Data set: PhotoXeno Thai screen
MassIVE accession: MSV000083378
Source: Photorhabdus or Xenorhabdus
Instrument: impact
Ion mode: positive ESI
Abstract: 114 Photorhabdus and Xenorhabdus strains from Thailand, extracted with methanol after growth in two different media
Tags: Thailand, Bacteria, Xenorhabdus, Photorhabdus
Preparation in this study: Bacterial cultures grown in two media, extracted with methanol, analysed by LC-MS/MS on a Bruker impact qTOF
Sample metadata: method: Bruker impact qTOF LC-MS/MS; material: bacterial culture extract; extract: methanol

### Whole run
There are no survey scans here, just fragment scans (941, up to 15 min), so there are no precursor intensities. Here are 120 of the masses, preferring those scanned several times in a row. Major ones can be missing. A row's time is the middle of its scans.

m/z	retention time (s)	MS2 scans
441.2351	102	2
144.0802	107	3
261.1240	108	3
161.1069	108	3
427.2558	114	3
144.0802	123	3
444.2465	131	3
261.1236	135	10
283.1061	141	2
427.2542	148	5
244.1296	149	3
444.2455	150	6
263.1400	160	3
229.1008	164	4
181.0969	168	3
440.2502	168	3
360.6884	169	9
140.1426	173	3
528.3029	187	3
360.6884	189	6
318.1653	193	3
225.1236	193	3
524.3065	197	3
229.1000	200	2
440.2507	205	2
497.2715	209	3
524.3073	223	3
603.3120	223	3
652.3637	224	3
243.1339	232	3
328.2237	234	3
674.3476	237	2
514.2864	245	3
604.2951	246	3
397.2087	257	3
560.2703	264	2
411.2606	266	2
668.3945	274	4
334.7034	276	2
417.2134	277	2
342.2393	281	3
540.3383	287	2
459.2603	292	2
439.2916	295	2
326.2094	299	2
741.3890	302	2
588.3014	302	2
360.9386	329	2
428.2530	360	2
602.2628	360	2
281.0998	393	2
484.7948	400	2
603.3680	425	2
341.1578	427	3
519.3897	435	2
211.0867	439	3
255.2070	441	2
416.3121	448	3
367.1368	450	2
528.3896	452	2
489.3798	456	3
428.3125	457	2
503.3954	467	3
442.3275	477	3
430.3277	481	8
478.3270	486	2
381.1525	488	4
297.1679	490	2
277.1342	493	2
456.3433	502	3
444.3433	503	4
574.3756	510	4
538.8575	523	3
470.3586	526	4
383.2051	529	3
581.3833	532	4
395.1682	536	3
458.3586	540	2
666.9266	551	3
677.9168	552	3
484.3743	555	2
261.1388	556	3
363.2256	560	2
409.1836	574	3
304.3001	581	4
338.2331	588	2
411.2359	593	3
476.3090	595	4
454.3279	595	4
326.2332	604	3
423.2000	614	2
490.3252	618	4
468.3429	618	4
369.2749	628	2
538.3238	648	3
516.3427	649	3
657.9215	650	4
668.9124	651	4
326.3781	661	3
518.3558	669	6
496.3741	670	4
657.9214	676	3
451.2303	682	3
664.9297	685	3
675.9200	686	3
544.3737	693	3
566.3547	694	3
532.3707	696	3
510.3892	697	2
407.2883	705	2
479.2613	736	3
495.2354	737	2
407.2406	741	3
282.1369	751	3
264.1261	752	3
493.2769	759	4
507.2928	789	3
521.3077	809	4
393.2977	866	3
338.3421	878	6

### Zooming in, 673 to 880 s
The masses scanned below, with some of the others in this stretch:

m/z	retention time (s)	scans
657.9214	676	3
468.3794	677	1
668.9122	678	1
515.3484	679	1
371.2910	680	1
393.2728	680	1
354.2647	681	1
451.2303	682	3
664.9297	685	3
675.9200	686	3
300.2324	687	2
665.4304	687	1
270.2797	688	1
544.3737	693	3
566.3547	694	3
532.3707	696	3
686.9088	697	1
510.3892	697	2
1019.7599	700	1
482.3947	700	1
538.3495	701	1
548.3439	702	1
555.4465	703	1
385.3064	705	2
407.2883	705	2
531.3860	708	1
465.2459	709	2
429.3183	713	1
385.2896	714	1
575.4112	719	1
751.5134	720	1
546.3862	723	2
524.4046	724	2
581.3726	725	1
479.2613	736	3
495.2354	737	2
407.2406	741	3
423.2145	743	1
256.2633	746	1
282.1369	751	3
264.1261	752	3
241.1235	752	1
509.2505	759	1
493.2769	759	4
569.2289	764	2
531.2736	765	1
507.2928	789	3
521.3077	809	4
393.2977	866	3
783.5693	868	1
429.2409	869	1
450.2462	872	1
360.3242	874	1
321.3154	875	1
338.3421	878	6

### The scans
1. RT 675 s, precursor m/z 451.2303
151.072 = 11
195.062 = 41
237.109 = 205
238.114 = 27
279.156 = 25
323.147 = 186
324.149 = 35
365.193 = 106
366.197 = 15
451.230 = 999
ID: Tentative composition C22H36NaO8+. This scan alone may not settle the call.
Fragment ions: 451.230 precursor; 151.072 C7H12NaO2+

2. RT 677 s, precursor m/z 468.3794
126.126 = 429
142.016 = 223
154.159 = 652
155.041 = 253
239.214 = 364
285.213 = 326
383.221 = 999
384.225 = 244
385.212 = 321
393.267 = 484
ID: Low-mass fragments fit 154.159 C10H20N+, 126.126 C8H16N+. No confident formula. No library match.

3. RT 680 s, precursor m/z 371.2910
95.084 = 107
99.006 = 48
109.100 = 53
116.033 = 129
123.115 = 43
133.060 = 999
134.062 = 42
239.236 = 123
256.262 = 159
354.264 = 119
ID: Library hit: CCCCCCCCCCCCCCCC(=O)NC(CC(N)=O)C(=O)O; C20H38N2O4; [M+H]+. Chain, branch and double-bond positions are not determined.
Fragment ions: 354.264 C20H36NO4+ loss of NH3; 256.262 C16H34NO+; 239.236 C16H31O+; 133.060 C4H9N2O3+; 123.115 C9H15+; 116.033 C4H6NO3+; 109.100 C8H13+; 99.006 C4H3O3+; 95.084 C7H11+

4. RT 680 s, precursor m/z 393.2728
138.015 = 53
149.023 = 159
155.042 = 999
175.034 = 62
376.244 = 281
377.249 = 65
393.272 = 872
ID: Appears at about the same time as scan 3, and together they fit one molecule, C20H38N2O4, as [M+H]+ there and [M+Na]+ here. From this scan alone: [M+Na]+ of C20H38N2O4; probably 4-amino-2-(hexadecanoylamino)-4-oxobutanoic acid, CCCCCCCCCCCCCCCC(=O)NC(CC(N)=O)C(=O)O or a near isomer.
Fragment ions: 393.272 precursor; 376.244 C20H35NNaO4+ loss of NH3; 155.042 C4H8N2NaO3+; 149.023 C8H5O3+; 138.015 C4H5NNaO3+

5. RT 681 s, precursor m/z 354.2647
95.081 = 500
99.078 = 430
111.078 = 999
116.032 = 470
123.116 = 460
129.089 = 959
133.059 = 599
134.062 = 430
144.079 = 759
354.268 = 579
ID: Elutes with scan 3, and the two masses fit one molecule, C20H38N2O4, as [M+H]+ there and [M+H-NH3]+ here. Going by this scan only: Low-mass fragments fit 116.032 C4H6NO3+. Formula candidates: C20H36NO4+, score 0.12. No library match.

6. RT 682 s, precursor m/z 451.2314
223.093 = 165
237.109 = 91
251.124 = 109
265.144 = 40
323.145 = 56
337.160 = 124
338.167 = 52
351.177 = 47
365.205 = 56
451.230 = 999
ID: Tentative composition C22H36NaO8+. This scan alone may not settle the call.
Fragment ions: 451.230 precursor; 265.144 C15H21O4+

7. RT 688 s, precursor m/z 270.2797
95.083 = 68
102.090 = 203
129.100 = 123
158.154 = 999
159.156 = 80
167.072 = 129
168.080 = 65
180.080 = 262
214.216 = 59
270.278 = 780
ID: Likely formula C17H35NO ([M+H]+, ion C17H36NO+). This scan alone may not settle the call.
Fragment ions: 270.278 precursor; 214.216 C13H28NO+ loss of C4H8; 158.154 C9H20NO+; 102.090 C5H12NO+; 95.083 C7H11+
Ranked candidates for C17H35NO [M+H]+: N-octylnonanamide, CCCCCCCCNC(=O)CCCCCCCC 0.10; N-(2-ethylhexyl)-3,5,5-trimethylhexanamide, CCCCC(CC)CNC(=O)CC(C)CC(C)(C)C 0.07; 7-methyl-N-octyloctanamide, CCCCCCCCNC(=O)CCCCCC(C)C 0.05; something else 0.78

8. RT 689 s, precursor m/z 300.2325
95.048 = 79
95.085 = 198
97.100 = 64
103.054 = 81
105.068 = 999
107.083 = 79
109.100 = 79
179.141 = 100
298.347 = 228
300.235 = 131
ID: Tentative composition C20H30NO+.
Fragment ions: 179.141 C12H19O+; 109.100 C8H13+; 107.083 C8H11+; 105.068 C8H9+; 103.054 C8H7+; 97.100 C7H13+; 95.085 C7H11+; 95.048 C6H7O+

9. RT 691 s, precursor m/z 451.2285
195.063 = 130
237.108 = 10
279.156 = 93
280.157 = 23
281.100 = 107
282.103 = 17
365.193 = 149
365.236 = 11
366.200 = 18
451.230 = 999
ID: Likely formula C22H36O8 ([M+Na]+, ion C22H36NaO8+). This scan alone may not settle the call.

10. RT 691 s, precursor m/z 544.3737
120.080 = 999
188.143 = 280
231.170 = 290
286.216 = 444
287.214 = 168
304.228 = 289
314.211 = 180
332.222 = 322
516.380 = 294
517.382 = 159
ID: Tentative composition C31H50N3O5+. This scan alone may not settle the call.
Fragment ions: 516.380 C30H50N3O4+ loss of CO; 332.222 C20H30NO3+; 314.211 C20H28NO2+; 304.228 C19H30NO2+; 286.216 C19H28NO+; 188.143 C13H18N+

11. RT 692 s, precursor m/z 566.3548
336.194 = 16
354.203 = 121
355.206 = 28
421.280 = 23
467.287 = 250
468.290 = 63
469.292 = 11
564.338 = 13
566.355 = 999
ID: Likely formula C31H49N3O5 ([M+Na]+, ion C31H49N3NaO5+). This ion alone may not settle the call.

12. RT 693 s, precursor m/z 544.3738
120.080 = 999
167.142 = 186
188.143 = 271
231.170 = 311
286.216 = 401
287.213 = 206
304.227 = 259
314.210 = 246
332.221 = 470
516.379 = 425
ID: Elutes with scan 11, and together they fit one molecule, C31H49N3O5, as [M+Na]+ there and [M+H]+ here. So this ion is probably C31H50N3O5+.
Fragment ions: 516.379 C30H50N3O4+ loss of CO; 332.221 C20H30NO3+; 314.210 C20H28NO2+; 304.227 C19H30NO2+; 286.216 C19H28NO+; 188.143 C13H18N+; 167.142 C11H19O+

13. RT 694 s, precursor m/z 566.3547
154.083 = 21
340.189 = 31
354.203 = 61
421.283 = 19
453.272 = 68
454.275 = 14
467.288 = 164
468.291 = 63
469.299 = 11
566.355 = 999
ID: Likely formula C31H49N3O5 ([M+Na]+, ion C31H49N3NaO5+). This ion alone may not settle the call.

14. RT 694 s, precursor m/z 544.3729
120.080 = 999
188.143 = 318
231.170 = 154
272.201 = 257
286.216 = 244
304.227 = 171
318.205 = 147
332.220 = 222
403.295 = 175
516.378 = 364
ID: Comes out with scan 11, and the two masses fit one molecule, C31H49N3O5, as [M+Na]+ there and [M+H]+ here. So this ion is probably C31H50N3O5+.
Fragment ions: 516.378 C30H50N3O4+ loss of CO; 332.220 C20H30NO3+; 318.205 C19H28NO3+; 304.227 C19H30NO2+; 286.216 C19H28NO+; 272.201 C18H26NO+; 188.143 C13H18N+

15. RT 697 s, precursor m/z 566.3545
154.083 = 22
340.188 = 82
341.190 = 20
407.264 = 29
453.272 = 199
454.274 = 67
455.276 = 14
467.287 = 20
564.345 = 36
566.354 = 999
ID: Likely formula C31H49N3O5 ([M+Na]+, ion C31H49N3NaO5+). This ion alone may not settle the call.

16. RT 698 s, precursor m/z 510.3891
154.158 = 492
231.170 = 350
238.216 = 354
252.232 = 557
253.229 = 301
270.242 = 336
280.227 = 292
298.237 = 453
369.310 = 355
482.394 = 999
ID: Ion formula C28H52N3O5+; adduct and structure open. Likely class: Peptidomimetics.
Fragment ions: 482.394 C27H52N3O4+ loss of CO; 298.237 C17H32NO3+; 280.227 C17H30NO2+; 270.242 C16H32NO2+; 252.232 C16H30NO+; 238.216 C15H28NO+; 154.158 C10H20N+

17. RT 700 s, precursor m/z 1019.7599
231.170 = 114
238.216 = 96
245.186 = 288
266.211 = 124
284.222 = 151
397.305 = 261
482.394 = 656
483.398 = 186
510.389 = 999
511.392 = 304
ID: Tentative composition C56H103N6O10+. This ion alone may not settle the call.
Fragment ions: 284.222 C16H30NO3+; 266.211 C16H28NO2+; 238.216 C15H28NO+

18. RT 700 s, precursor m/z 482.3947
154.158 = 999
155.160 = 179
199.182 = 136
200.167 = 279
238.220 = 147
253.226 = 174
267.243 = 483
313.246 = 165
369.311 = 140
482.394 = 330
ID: Ion formula C27H52N3O4+; adduct and structure open.
Fragment ions: 482.394 precursor; 313.246 C17H33N2O3+; 267.243 C16H31N2O+; 253.226 C15H29N2O+; 154.158 C10H20N+

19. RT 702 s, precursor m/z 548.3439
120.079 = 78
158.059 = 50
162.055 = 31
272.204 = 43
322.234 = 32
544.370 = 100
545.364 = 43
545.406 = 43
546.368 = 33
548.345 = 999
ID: Likely formula C28H51N3O5 ([M+K]+, ion C28H51KN3O5+). This ion alone may not settle the call.
Fragment ions: 548.345 precursor; 162.055 C9H8NO2+; 158.059 C10H8NO+

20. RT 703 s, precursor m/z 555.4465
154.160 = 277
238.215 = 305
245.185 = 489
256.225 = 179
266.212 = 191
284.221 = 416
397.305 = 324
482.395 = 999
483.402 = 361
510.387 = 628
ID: Mass differences fit C2H7N to 510.387. Low-mass fragments fit 154.160 C10H20N+. Formula candidates: C35H59N2O3+, score 0.29. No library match.

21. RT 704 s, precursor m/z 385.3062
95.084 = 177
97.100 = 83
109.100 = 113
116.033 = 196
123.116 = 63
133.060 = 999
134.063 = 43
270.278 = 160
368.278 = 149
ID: Likely formula C21H40N2O4 ([M+H]+, ion C21H41N2O4+).
Fragment ions: 368.278 C21H38NO4+ loss of NH3; 270.278 C17H36NO+; 133.060 C4H9N2O3+; 123.116 C9H15+; 116.033 C4H6NO3+; 109.100 C8H13+; 97.100 C7H13+; 95.084 C7H11+

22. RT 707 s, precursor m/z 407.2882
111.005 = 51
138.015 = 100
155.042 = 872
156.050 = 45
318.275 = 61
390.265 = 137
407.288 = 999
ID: Appears at about the same time as scan 21, and together they fit one molecule, C21H40N2O4, as [M+H]+ there and [M+Na]+ here. That would make the ion C21H40N2NaO4+.
Fragment ions: 407.288 precursor; 138.015 C4H5NNaO3+
Ranked candidates for C21H40N2O4 [M+Na]+: 4-amino-2-(heptadecanoylamino)-4-oxobutanoic acid, CCCCCCCCCCCCCCCCC(=O)NC(CC(N)=O)C(=O)O (in silico) 0.08; something else 0.92

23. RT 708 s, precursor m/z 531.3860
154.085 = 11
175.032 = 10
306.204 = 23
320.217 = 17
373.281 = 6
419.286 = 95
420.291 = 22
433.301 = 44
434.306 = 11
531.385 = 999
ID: Formula candidates: C30H51N4O4+, score 0.08. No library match.

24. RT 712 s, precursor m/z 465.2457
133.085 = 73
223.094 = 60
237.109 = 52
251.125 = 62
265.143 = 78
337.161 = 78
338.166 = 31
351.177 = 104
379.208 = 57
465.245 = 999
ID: No confident formula. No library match.

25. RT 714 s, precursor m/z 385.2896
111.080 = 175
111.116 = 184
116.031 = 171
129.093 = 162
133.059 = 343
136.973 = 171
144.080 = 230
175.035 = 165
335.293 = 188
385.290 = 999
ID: Low-mass fragments fit 144.080 C10H10N+, 111.116 C8H15+. No confident formula. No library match.

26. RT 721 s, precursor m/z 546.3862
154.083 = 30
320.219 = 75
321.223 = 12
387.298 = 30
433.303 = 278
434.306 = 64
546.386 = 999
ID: Tentative composition C29H53N3NaO5+. Likely class: Carboxylic acids and derivatives.
Fragment ions: 546.386 precursor; 154.083 C6H13NNaO2+

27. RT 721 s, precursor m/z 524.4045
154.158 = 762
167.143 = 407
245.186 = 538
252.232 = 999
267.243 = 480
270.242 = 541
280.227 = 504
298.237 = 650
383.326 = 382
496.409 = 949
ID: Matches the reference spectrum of Xefoampeptide E. Formula C29H53N3O5, ion [M+H]+, structure CCCCCCCCC1CC(=O)NC(CC(C)C)C(=O)NC(CC(C)C)C(=O)NC(CC(C)C)C(=O)O1. A positional isomer or stereoisomer could give the same spectrum.
Fragment ions: 496.409 C28H54N3O4+ loss of CO; 298.237 C17H32NO3+; 280.227 C17H30NO2+; 270.242 C16H32NO2+; 267.243 C16H31N2O+; 252.232 C16H30NO+; 167.143 C11H19O+; 154.158 C10H20N+

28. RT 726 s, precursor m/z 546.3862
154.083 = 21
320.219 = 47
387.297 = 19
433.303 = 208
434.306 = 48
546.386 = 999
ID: Elutes with scan 27, and together they fit one molecule, C29H53N3O5, as [M+H]+ there and [M+Na]+ here. So this ion is probably C29H53N3NaO5+.

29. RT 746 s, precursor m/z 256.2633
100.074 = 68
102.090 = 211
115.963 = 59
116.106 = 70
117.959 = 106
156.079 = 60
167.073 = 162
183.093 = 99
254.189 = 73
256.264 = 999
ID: Tentative composition C16H34NO+. This scan alone may not settle the call.

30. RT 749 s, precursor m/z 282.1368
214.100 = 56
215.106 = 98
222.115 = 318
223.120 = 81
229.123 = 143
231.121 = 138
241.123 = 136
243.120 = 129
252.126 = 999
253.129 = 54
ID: Mass differences fit CH2O to 252.126, C2H4O2 to 222.115. No confident formula. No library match.

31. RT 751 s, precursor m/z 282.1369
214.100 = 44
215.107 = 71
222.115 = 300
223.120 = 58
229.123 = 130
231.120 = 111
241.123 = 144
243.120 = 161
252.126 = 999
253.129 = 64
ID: Mass differences fit CH2O to 252.126, C2H4O2 to 222.115. No confident formula. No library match.

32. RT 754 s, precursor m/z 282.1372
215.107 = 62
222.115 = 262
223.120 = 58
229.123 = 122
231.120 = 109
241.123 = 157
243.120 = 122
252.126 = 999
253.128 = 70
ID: Mass differences fit CH2O to 252.126, C2H4O2 to 222.115. No confident formula. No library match.

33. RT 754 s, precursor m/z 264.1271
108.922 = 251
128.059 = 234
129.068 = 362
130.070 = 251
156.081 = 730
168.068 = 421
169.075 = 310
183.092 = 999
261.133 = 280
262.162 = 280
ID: No confident formula. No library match.

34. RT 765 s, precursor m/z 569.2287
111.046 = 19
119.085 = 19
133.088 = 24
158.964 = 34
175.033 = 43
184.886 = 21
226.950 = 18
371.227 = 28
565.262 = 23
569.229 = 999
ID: No confident formula. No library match.

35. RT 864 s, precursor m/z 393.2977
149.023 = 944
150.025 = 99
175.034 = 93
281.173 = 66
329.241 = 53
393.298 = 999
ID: Likely formula C22H42O4 ([M+Na]+, ion C22H42NaO4+).

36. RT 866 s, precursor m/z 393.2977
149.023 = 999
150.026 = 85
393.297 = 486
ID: Likely formula C22H42O4 ([M+Na]+, ion C22H42NaO4+).

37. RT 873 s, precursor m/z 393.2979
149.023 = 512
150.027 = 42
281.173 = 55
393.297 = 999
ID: Likely formula C22H42O4 ([M+Na]+, ion C22H42NaO4+).

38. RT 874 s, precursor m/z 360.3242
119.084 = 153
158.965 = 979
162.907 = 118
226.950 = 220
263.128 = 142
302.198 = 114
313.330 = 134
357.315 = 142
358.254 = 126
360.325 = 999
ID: Tentative composition C22H43NNaO+. This ion alone may not settle the call.

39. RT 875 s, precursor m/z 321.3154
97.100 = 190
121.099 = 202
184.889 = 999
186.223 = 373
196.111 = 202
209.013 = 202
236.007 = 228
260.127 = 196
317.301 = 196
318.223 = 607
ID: Low-mass fragments fit 97.100 C7H13+. No confident formula. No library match.

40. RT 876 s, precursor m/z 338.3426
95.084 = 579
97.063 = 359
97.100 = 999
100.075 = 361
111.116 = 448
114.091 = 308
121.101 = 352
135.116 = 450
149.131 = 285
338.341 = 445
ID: [M+H]+ of C22H43NO. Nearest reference: FA 22:1 amide; the fit is partial.
Fragment ions: 338.341 precursor; 149.131 C11H17+; 135.116 C10H15+; 121.101 C9H13+; 114.091 C6H12NO+; 111.116 C8H15+; 100.075 C5H10NO+; 97.100 C7H13+; 95.084 C7H11+

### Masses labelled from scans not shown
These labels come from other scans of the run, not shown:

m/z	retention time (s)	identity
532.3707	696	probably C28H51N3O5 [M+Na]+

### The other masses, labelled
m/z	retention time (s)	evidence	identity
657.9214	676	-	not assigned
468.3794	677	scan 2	not assigned
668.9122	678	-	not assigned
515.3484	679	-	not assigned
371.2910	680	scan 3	putatively CCCCCCCCCCCCCCCC(=O)NC(CC(N)=O)C(=O)O or an isomer, C20H38N2O4 [M+H]+
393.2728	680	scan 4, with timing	likely 4-amino-2-(hexadecanoylamino)-4-oxobutanoic acid or an isomer, C20H38N2O4 [M+Na]+, though it may just be [M+Na]+ of the molecule that gives 371.2910 (putatively CCCCCCCCCCCCCCCC(=O)NC(CC(N)=O)C(=O)O or an isomer)
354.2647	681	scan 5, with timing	probably [M+H-NH3]+ of the molecule that gives 371.2910 (putatively CCCCCCCCCCCCCCCC(=O)NC(CC(N)=O)C(=O)O or an isomer)
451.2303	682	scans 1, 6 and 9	probably C22H36O8 [M+Na]+
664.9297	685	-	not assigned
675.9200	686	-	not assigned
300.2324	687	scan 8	tentatively C20H30NO+
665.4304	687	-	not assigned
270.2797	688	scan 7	probably C17H35NO [M+H]+
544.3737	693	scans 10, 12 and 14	probably C31H49N3O5 [M+H]+
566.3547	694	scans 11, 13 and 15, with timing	probably [M+Na]+ of the molecule that gives 544.3737 (C31H49N3O5)
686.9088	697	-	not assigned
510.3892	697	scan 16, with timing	probably [M+H]+ of the molecule that gives 532.3707 (C28H51N3O5)
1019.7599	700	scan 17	tentatively C56H103N6O10+
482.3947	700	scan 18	C27H52N3O4+
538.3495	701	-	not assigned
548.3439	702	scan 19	probably C28H51N3O5 [M+K]+
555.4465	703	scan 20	not assigned
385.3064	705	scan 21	probably C21H40N2O4 [M+H]+
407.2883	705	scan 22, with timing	probably [M+Na]+ of the molecule that gives 385.3064 (C21H40N2O4)
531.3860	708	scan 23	not assigned
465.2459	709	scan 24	not assigned
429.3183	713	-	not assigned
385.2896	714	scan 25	not assigned
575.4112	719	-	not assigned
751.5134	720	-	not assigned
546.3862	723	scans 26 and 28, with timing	probably [M+Na]+ of the molecule that gives 524.4046 (putatively Xefoampeptide E or an isomer)
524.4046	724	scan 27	putatively Xefoampeptide E or an isomer, C29H53N3O5 [M+H]+
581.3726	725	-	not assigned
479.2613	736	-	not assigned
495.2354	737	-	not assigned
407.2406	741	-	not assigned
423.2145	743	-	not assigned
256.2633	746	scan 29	tentatively C16H34NO+
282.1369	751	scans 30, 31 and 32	not assigned
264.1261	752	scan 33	not assigned
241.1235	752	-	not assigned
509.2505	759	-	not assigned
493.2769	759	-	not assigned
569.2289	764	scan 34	not assigned
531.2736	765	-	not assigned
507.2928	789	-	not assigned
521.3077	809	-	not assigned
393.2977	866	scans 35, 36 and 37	probably C22H42O4 [M+Na]+
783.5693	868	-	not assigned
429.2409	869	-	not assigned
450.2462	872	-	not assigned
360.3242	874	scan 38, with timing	probably [M+Na]+ of the molecule that gives 338.3421 (tentatively FA 22:1 amide or an isomer), usually a lab contaminant
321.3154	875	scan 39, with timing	probably [M+H-NH3]+ of the molecule that gives 338.3421 (tentatively FA 22:1 amide or an isomer), usually a lab contaminant
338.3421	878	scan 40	tentatively FA 22:1 amide or an isomer, C22H43NO [M+H]+, usually a lab contaminant

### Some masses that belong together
- At 680 s, 2 masses probably come from one molecule, putatively CCCCCCCCCCCCCCCC(=O)NC(CC(N)=O)C(=O)O or an isomer (C20H38N2O4): 371.2910 [M+H]+ and 354.2647 [M+H-NH3]+.
- At 693 s, 2 masses probably come from one molecule, C31H49N3O5: 544.3737 [M+H]+ and 566.3547 [M+Na]+.
- At 696 s, 2 masses probably come from one molecule, C28H51N3O5: 532.3707 [M+Na]+ and 510.3892 [M+H]+.
- At 705 s, 2 masses probably come from one molecule, C21H40N2O4: 385.3064 [M+H]+ and 407.2883 [M+Na]+.
- At 724 s, 2 masses probably come from one molecule, putatively Xefoampeptide E or an isomer (C29H53N3O5): 524.4046 [M+H]+ and 546.3862 [M+Na]+.
- At 878 s, 3 masses probably come from one molecule, tentatively FA 22:1 amide or an isomer (C22H43NO), usually a lab contaminant: 338.3421 [M+H]+, 360.3242 [M+Na]+ and 321.3154 [M+H-NH3]+.